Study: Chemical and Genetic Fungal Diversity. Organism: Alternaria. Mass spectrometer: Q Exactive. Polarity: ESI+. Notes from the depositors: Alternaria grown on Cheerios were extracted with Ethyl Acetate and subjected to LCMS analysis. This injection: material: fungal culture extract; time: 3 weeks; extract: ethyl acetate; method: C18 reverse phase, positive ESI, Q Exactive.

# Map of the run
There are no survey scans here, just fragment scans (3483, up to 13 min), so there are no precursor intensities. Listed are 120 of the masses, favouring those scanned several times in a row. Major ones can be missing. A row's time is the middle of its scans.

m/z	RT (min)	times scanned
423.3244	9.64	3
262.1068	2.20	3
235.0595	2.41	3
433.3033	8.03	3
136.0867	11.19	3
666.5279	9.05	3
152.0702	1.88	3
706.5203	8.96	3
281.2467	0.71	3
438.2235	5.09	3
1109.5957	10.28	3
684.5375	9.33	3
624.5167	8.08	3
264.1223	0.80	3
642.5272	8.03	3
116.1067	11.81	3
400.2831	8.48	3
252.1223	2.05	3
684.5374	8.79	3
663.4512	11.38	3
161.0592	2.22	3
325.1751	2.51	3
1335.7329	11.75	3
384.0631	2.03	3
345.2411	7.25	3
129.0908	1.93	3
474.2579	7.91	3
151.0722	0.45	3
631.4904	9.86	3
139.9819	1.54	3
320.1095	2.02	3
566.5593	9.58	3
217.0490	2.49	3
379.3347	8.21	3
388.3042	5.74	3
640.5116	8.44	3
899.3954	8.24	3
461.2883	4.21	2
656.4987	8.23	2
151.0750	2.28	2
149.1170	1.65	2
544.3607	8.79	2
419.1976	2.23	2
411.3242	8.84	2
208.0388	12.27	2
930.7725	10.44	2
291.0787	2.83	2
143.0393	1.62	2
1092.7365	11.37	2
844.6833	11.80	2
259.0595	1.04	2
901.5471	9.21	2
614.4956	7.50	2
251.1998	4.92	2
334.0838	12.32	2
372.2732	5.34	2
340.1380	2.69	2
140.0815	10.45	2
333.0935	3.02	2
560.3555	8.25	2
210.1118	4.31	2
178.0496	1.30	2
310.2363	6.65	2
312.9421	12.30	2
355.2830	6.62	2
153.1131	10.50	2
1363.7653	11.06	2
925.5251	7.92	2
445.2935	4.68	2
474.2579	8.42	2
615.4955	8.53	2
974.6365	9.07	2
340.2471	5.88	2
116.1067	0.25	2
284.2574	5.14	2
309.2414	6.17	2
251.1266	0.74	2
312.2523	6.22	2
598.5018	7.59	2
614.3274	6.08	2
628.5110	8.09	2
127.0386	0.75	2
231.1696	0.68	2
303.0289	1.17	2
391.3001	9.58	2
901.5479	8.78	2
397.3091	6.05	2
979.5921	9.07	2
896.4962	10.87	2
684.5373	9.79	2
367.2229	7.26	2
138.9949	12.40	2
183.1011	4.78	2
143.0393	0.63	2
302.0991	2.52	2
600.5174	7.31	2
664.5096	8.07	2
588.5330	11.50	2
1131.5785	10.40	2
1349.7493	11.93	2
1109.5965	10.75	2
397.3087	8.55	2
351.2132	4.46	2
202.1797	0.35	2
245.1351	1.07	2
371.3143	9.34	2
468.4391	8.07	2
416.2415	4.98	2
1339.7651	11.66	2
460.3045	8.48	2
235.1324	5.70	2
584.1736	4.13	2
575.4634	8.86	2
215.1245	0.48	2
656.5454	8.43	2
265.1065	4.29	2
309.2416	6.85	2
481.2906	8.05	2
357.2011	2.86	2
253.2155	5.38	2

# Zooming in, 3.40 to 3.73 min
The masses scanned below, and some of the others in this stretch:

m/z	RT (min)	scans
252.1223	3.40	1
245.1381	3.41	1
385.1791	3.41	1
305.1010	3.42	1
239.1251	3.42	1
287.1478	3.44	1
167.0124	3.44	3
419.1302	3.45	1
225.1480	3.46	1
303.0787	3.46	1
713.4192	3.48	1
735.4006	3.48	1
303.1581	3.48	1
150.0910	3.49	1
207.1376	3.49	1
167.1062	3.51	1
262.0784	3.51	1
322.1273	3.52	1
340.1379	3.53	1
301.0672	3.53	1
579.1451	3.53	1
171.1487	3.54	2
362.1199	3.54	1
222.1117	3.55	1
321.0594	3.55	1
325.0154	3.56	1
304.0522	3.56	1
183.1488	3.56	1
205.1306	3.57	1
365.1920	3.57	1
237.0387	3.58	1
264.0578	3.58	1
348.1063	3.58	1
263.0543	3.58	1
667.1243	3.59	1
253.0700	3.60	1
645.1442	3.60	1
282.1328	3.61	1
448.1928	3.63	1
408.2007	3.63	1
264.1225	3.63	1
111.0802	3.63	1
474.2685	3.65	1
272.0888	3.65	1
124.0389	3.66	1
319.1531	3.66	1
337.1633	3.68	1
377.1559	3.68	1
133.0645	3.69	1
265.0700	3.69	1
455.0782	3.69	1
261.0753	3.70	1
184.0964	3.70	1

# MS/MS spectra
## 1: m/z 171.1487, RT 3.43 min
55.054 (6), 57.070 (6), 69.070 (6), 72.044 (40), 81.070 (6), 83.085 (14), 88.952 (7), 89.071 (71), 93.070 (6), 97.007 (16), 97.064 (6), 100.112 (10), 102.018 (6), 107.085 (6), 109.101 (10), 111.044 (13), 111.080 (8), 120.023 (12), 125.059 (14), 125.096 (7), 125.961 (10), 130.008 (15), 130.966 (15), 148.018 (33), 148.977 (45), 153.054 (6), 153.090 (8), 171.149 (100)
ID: C9H19N2O+; most likely C9H18N2O as [M+H]+. No structure assigned.

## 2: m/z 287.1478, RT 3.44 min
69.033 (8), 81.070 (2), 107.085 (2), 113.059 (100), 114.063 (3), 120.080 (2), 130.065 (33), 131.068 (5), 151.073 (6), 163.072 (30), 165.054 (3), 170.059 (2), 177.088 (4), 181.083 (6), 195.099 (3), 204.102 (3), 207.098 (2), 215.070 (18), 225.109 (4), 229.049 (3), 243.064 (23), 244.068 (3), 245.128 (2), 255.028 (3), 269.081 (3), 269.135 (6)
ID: Best ion formula, uncertain: C14H23O6+.

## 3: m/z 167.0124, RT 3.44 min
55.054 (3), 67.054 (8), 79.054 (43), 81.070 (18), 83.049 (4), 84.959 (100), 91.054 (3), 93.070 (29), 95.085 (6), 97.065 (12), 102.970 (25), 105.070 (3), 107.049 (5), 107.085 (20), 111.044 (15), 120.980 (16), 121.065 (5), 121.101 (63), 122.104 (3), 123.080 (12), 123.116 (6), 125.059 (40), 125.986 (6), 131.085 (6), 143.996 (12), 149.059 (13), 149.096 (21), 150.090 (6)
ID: Likely inorganic or metal-containing ion. This scan alone may not settle the call. Confidence 0.78.

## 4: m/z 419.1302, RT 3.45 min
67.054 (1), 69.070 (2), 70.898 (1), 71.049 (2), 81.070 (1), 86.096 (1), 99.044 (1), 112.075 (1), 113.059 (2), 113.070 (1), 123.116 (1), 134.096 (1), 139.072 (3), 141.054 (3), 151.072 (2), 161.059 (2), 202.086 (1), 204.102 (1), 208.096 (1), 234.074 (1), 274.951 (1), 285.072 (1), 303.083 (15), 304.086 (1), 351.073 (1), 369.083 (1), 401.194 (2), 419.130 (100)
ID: Best ion formula, uncertain: C19H24NaO9+. Another ion of the same compound would help confirm this. Confidence 0.59.
Fragment ions: 67.054: C5H7+; 69.070: C5H9+; 71.049: C4H7O+; 81.070: C6H9+; 99.044: C5H7O2+; 113.059: C6H9O2+; 123.116: C9H15+; 139.072: C6H12NaO2+; 141.054: C7H9O3+; 151.072: C7H12NaO2+; 161.059: C10H9O2+; 285.072: C14H14NaO5+; 303.083: C14H16NaO6+; 419.130: C19H24NaO9+ precursor

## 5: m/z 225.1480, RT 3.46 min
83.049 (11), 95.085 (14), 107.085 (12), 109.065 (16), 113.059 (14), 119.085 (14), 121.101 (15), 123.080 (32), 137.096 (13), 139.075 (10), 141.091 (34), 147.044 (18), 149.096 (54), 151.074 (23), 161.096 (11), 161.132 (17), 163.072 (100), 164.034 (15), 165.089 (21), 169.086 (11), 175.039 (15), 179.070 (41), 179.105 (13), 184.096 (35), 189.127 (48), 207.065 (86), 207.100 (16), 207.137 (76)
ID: Best ion formula, uncertain: C13H21O3+. Confidence 0.83.
Fragment ions: 83.049: C5H7O+; 95.085: C7H11+; 107.085: C8H11+; 109.065: C7H9O+; 113.059: C6H9O2+; 119.085: C9H11+; 123.080: C8H11O+; 137.096: C9H13O+ (loss of C4H8O2); 139.075: C8H11O2+ (loss of C5H10O); 141.091: C8H13O2+ (loss of C5H8O); 149.096: C10H13O+ (loss of C3H8O2); 151.074: C9H11O2+ (loss of C4H10O); 161.096: C11H13O+; 161.132: C12H17+ (loss of CH2O2 + H2O); 169.086: C9H13O3+ (loss of C4H8); 189.127: C13H17O+ (loss of 2 H2O); 207.137: C13H19O2+ (loss of H2O)

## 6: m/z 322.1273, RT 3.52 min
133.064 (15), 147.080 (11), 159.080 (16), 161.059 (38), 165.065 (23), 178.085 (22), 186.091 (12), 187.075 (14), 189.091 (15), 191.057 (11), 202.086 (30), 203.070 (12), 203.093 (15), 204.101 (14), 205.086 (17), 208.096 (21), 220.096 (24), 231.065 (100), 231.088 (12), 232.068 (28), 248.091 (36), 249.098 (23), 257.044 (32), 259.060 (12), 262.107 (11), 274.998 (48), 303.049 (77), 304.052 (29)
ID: Best ion formula, uncertain: C16H20NO6+. Confidence 0.63.
Fragment ions: 133.064: C9H9O+; 147.080: C10H11O+; 159.080: C11H11O+; 161.059: C10H9O2+; 178.085: C10H12NO2+; 186.091: C12H12NO+; 187.075: C12H11O2+; 189.091: C12H13O2+; 191.057: C10H9NO3+•; 202.086: C12H12NO2+; 203.070: C12H11O3+; 203.093: C12H13NO2+•; 204.101: C12H14NO2+; 208.096: C11H14NO3+; 220.096: C12H14NO3+; 231.065: C13H11O4+ (loss of C3H9NO2); 231.088: C13H13NO3+•; 248.091: C13H14NO4+ (loss of C3H6O2); 249.098: C13H15NO4+•; 259.060: C14H11O5+; 262.107: C14H16NO4+ (loss of C2H4O2)

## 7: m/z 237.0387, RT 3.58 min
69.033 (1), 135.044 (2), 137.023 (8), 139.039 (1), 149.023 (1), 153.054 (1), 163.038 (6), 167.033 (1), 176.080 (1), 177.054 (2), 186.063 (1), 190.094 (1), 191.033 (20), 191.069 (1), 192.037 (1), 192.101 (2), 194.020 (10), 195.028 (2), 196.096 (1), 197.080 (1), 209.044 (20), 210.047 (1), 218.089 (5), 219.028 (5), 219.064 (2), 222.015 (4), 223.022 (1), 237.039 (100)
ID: C11H9O6+; most likely C11H8O6 as [M+H]+. No structure assigned. Confidence 0.99.
Ranked candidates for C11H8O6 [M+H]+: 28% 2,5,8-trihydroxy-3-methoxynaphthalene-1,4-dione, COC1=C(O)C(=O)c2c(O)ccc(O)c2C1=O; 19% 3,5,7-trihydroxy-2-methoxynaphthalene-1,4-dione, COC1=C(O)C(=O)c2c(O)cc(O)cc2C1=O; 7% 4,5,7-trihydroxy-3-methoxynaphthalene-1,2-dione, COC1=C(O)C(=O)c2cc(O)cc(O)c2C1=O; 46% not listed
Fragment ions: 69.033: C4H5O+; 135.044: C8H7O2+; 137.023: C7H5O3+; 139.039: C7H7O3+ (loss of C4H2O3); 149.023: C8H5O3+ (loss of C3H4O3); 153.054: C8H9O3+ (loss of C3O3); 163.038: C9H7O3+ (loss of C2H2O3); 167.033: C8H7O4+ (loss of C3H2O2); 191.033: C10H7O4+ (loss of CH2O2); 194.020: C9H6O5+•; 195.028: C9H7O5+ (loss of C2H2O); 209.044: C10H9O5+ (loss of CO); 219.028: C11H7O5+ (loss of H2O); 222.015: C10H6O6+•; 223.022: C10H7O6+ (loss of CH2); 237.039: C11H9O6+ precursor

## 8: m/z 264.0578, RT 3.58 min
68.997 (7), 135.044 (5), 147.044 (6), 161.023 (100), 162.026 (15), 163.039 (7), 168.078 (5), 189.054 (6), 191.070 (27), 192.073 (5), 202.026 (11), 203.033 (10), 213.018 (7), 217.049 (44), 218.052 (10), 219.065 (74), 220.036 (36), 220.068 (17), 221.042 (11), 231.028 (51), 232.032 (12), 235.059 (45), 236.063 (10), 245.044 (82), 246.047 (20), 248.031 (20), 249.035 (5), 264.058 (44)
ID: C13H11O6+; most likely C13H10O6 as [M+H]+. No structure assigned. The selected precursor is its M+1 isotope peak. Confidence 0.87.

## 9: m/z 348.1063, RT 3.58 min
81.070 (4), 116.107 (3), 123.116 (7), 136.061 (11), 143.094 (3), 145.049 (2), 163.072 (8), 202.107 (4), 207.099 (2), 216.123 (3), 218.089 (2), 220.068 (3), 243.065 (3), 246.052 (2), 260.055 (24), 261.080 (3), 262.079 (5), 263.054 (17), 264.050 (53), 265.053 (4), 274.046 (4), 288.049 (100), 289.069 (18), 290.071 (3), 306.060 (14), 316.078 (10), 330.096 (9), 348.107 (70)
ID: Best ion formula, uncertain: C17H18NO7+. Confidence 0.59.
Fragment ions: 81.070: C6H9+; 260.055: C13H10NO5+ (loss of C4H8O2); 263.054: C13H11O6+ (loss of C4H7NO); 264.050: C12H10NO6+ (loss of C5H8O); 288.049: C14H10NO6+ (loss of C3H8O); 289.069: C15H13O6+ (loss of C2H5NO); 306.060: C14H12NO7+ (loss of C3H6); 330.096: C17H16NO6+ (loss of H2O); 348.107: C17H18NO7+ precursor

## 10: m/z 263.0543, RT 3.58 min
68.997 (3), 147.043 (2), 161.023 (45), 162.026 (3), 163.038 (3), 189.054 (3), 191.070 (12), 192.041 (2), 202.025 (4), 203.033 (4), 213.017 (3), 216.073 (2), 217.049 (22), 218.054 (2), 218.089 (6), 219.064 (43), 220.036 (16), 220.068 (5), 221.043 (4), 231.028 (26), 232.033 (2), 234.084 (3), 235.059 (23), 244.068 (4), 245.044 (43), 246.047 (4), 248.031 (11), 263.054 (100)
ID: Composition C13H11O6+; not identified further. Confidence 1.00.
Fragment ions: 68.997: C3HO2+; 147.043: C9H7O2+; 161.023: C9H5O3+; 163.038: C9H7O3+; 189.054: C11H9O3+ (loss of C2H2O3); 191.070: C11H11O3+ (loss of C2O3); 203.033: C11H7O4+ (loss of C2H4O2); 217.049: C12H9O4+ (loss of CH2O2); 219.064: C12H11O4+ (loss of CO2); 220.036: C11H8O5+•; 221.043: C11H9O5+ (loss of C2H2O); 231.028: C12H7O5+ (loss of CH4O); 235.059: C12H11O5+ (loss of CO); 245.044: C13H9O5+ (loss of H2O); 248.031: C12H8O6+•; 263.054: C13H11O6+ precursor

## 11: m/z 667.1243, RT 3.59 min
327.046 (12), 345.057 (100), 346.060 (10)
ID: Composition C30H28NaO16+; not identified further. Another ion of the same compound would help confirm this. Confidence 0.92.
Fragment ions: 327.046: C15H12NaO7+; 345.057: C15H14NaO8+

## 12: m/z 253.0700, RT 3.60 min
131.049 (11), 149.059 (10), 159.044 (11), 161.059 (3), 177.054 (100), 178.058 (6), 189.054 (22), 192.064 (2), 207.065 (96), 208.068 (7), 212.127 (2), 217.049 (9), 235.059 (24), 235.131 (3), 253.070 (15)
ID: Level 3: related to the [M+H]+ ion of mycophenolic acid, COc1c(C)c2c(c(O)c1CC=C(C)CCC(=O)O)C(=O)OC2, with -C5H8 (-68.0626 Da). That gives C12H12O6 ([M+H]+). The scaffold is a hypothesis.
Fragment ions: 131.049: C9H7O+; 149.059: C9H9O2+; 159.044: C10H7O2+ (loss of C2H6O4); 177.054: C10H9O3+ (loss of C2H4O3); 207.065: C11H11O4+ (loss of CH2O2); 217.049: C12H9O4+ (loss of 2 H2O); 235.059: C12H11O5+ (loss of H2O); 253.070: C12H13O6+ precursor

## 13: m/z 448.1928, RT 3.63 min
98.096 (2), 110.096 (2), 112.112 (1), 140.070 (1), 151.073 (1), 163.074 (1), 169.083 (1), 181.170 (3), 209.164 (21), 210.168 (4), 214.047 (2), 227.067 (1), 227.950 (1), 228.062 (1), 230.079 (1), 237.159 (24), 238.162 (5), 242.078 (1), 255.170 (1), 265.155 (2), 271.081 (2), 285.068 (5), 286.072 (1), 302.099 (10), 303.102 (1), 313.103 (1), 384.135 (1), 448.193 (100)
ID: By mass alone: 110.096 C7H12N+, 98.096 C6H12N+. Formula: undetermined. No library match.

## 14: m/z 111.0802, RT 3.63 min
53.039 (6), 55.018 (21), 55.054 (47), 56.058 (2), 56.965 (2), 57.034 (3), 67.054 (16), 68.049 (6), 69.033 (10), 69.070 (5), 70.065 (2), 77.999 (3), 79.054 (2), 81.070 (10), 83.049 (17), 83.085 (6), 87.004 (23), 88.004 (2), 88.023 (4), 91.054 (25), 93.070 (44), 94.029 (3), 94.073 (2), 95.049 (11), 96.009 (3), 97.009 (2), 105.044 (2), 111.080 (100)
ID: Composition C7H11O+; not identified further. This scan alone may not settle the call. Confidence 0.98.
Fragment ions: 53.039: C4H5+ (loss of C3H6O); 55.018: C3H3O+ (loss of C4H8); 55.054: C4H7+ (loss of C3H4O); 57.034: C3H5O+ (loss of C4H6); 67.054: C5H7+ (loss of C2H4O); 69.033: C4H5O+ (loss of C3H6); 69.070: C5H9+ (loss of C2H2O); 81.070: C6H9+ (loss of CH2O); 83.049: C5H7O+ (loss of C2H4); 83.085: C6H11+ (loss of CO); 93.070: C7H9+ (loss of H2O); 95.049: C6H7O+ (loss of CH4); 111.080: C7H11O+ precursor

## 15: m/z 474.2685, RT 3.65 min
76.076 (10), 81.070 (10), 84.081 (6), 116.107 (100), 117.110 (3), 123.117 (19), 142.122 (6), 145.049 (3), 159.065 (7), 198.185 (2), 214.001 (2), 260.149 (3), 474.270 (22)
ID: Best ion formula, uncertain: C23H40NO9+. Confidence 0.51.
Fragment ions: 76.076: C3H10NO+; 81.070: C6H9+; 84.081: C5H10N+; 116.107: C6H14NO+; 123.117: C9H15+; 142.122: C8H16NO+; 159.065: C7H11O4+; 474.270: C23H40NO9+ precursor

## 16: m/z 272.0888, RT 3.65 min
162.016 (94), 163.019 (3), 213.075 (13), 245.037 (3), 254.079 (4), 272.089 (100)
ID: C13H15NNaO4+; most likely C13H15NO4 as [M+Na]+. No structure assigned. Another ion of the same compound would help confirm this. Confidence 0.77.
Fragment ions: 162.016: C6H5NNaO3+; 213.075: C11H12NNaO2+•; 272.089: C13H15NNaO4+ precursor

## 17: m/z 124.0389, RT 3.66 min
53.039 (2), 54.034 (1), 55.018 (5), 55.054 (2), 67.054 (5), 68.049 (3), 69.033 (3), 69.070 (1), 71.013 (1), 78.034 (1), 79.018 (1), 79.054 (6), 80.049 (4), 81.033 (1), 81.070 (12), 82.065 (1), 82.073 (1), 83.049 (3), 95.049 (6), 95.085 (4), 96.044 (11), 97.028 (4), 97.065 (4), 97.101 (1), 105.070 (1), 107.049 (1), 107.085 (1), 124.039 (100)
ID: C6H6NO2+; most likely C6H5NO2 as [M+H]+. No structure assigned.

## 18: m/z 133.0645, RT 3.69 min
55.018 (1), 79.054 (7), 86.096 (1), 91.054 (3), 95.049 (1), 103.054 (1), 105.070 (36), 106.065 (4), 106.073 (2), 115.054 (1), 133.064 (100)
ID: Composition C9H9O+; not identified further. Confidence 1.00.
Fragment ions: 79.054: C6H7+ (loss of C3H2O); 91.054: C7H7+ (loss of C2H2O); 105.070: C8H9+ (loss of CO); 133.064: C9H9O+ precursor

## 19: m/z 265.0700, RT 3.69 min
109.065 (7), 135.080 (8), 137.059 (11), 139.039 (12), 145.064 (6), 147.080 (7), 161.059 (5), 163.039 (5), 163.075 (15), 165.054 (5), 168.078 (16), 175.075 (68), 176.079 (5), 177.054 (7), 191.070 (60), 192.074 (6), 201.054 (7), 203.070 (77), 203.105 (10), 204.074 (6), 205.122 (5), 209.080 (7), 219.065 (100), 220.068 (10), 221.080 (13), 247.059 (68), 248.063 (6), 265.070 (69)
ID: Composition C13H13O6+; not identified further. Confidence 1.00.
Fragment ions: 109.065: C7H9O+; 135.080: C9H11O+; 137.059: C8H9O2+; 139.039: C7H7O3+; 145.064: C10H9O+; 147.080: C10H11O+; 161.059: C10H9O2+; 163.039: C9H7O3+; 163.075: C10H11O2+; 165.054: C9H9O3+; 175.075: C11H11O2+ (loss of C2H2O4); 177.054: C10H9O3+ (loss of C3H4O3); 191.070: C11H11O3+ (loss of C2H2O3); 201.054: C12H9O3+ (loss of CH2O2 + H2O); 203.070: C12H11O3+ (loss of CH2O3); 209.080: C11H13O4+ (loss of C2O2); 219.065: C12H11O4+ (loss of CH2O2); 221.080: C12H13O4+ (loss of CO2); 247.059: C13H11O5+ (loss of H2O); 265.070: C13H13O6+ precursor

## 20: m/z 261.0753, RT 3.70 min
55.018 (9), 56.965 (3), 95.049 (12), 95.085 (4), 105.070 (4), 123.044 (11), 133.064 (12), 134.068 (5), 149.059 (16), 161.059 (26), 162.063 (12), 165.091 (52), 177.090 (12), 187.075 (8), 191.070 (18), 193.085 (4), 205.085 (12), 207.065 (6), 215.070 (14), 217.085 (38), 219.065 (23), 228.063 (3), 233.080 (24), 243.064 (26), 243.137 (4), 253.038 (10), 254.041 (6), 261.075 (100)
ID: Composition C14H13O5+; not identified further. Confidence 0.98.
Fragment ions: 55.018: C3H3O+; 95.049: C6H7O+; 105.070: C8H9+; 123.044: C7H7O2+; 133.064: C9H9O+; 149.059: C9H9O2+; 161.059: C10H9O2+; 177.090: C11H13O2+ (loss of C3O3); 187.075: C12H11O2+ (loss of C2H2O3); 191.070: C11H11O3+ (loss of C3H2O2); 205.085: C12H13O3+ (loss of C2O2); 207.065: C11H11O4+ (loss of C3H2O); 215.070: C13H11O3+ (loss of CH2O2); 217.085: C13H13O3+ (loss of CO2); 219.065: C12H11O4+ (loss of C2H2O); 233.080: C13H13O4+ (loss of CO); 243.064: C14H11O4+ (loss of H2O); 261.075: C14H13O5+ precursor

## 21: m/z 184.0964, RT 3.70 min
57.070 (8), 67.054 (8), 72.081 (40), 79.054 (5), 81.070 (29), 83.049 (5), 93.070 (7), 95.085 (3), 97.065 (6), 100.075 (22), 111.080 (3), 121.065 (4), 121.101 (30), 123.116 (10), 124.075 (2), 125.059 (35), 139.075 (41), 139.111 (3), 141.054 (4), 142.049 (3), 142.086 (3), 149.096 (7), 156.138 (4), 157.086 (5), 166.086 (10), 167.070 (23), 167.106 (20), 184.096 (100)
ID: C9H14NO3+; most likely C9H13NO3 as [M+H]+. No structure assigned. Confidence 0.86.
Ranked candidates for C9H13NO3 [M+H]+: 25% 3-Aipta, CC(=O)C1=C(O)C(C(C)C)NC1=O; 9% 5-ethyl-3-(1-hydroxyethylidene)piperidine-2,4-dione, CCC1CNC(=O)C(=C(C)O)C1=O; 66% not listed
Fragment ions: 57.070: C4H9+; 67.054: C5H7+; 72.081: C4H10N+; 79.054: C6H7+; 81.070: C6H9+; 83.049: C5H7O+; 93.070: C7H9+ (loss of C2H5NO3); 95.085: C7H11+ (loss of C2H3NO3); 97.065: C6H9O+ (loss of C3H5NO2); 100.075: C5H10NO+ (loss of C4H4O2); 111.080: C7H11O+ (loss of C2H3NO2); 121.065: C8H9O+ (loss of CH5NO2); 124.075: C7H10NO+ (loss of C2H4O2); 125.059: C7H9O2+ (loss of C2H5NO); 139.075: C8H11O2+ (loss of CH3NO); 141.054: C7H9O3+ (loss of C2H5N); 142.049: C6H8NO3+ (loss of C3H6); 142.086: C7H12NO2+ (loss of C2H2O); 157.086: C8H13O3+ (loss of HCN); 166.086: C9H12NO2+ (loss of H2O); 167.070: C9H11O3+ (loss of NH3); 184.096: C9H14NO3+ precursor

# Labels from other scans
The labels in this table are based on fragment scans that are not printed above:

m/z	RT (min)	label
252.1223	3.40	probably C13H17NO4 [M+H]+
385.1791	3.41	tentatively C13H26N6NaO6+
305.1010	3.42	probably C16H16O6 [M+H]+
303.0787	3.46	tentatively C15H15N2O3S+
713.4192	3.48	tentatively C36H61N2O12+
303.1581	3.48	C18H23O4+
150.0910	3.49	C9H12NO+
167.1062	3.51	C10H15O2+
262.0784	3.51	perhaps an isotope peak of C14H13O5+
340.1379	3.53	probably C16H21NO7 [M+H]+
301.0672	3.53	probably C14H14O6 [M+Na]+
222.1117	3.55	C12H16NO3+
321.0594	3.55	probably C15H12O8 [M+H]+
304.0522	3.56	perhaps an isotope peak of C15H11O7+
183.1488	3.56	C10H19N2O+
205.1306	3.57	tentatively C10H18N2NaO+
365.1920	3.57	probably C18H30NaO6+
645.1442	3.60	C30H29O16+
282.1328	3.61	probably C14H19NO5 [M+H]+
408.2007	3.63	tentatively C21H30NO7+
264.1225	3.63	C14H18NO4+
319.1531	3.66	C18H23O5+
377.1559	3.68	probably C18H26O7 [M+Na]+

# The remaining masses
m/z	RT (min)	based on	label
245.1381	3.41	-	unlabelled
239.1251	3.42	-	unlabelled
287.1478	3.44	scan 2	tentatively C14H23O6+
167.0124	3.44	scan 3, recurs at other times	probably an inorganic or metal-containing ion (perhaps background, or a peak's tail)
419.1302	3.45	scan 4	tentatively C19H24NaO9+
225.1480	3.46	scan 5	tentatively C13H21O3+
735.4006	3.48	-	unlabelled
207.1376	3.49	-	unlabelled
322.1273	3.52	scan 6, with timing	probably [M+H-H2O]+ of the molecule that gives 340.1379 (C16H21NO7)
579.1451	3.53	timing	probably [2M+Na]+ of the molecule that gives 301.0672 (C14H14O6)
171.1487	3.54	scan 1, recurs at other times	probably C9H18N2O [M+H]+ (perhaps background, or a peak's tail)
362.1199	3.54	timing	probably [M+Na]+ of the molecule that gives 340.1379 (C16H21NO7)
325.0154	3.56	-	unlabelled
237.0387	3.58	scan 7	probably C11H8O6 [M+H]+
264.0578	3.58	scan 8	perhaps an isotope peak of C13H11O6+
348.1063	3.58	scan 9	tentatively C17H18NO7+
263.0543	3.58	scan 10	C13H11O6+
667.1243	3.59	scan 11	probably C30H28NaO16+
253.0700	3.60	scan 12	probably C12H12O6 [M+H]+
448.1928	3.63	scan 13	unlabelled
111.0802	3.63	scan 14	probably C7H11O+
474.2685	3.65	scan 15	tentatively C23H40NO9+
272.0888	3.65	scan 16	probably C13H15NO4 [M+Na]+
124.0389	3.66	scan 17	probably C6H5NO2 [M+H]+
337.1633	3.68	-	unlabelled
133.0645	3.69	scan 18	C9H9O+
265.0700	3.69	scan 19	C13H13O6+
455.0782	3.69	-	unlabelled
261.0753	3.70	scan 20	C14H13O5+
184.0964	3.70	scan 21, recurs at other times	probably C9H13NO3 [M+H]+ (perhaps background, or a peak's tail)

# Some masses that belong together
- At 3.53 min, 3 masses probably come from one molecule, C16H21NO7: 340.1379 [M+H]+, 362.1199 [M+Na]+ and 322.1273 [M+H-H2O]+.
- At 3.53 min, 2 masses probably come from one molecule, C14H14O6: 301.0672 [M+Na]+ and 579.1451 [2M+Na]+.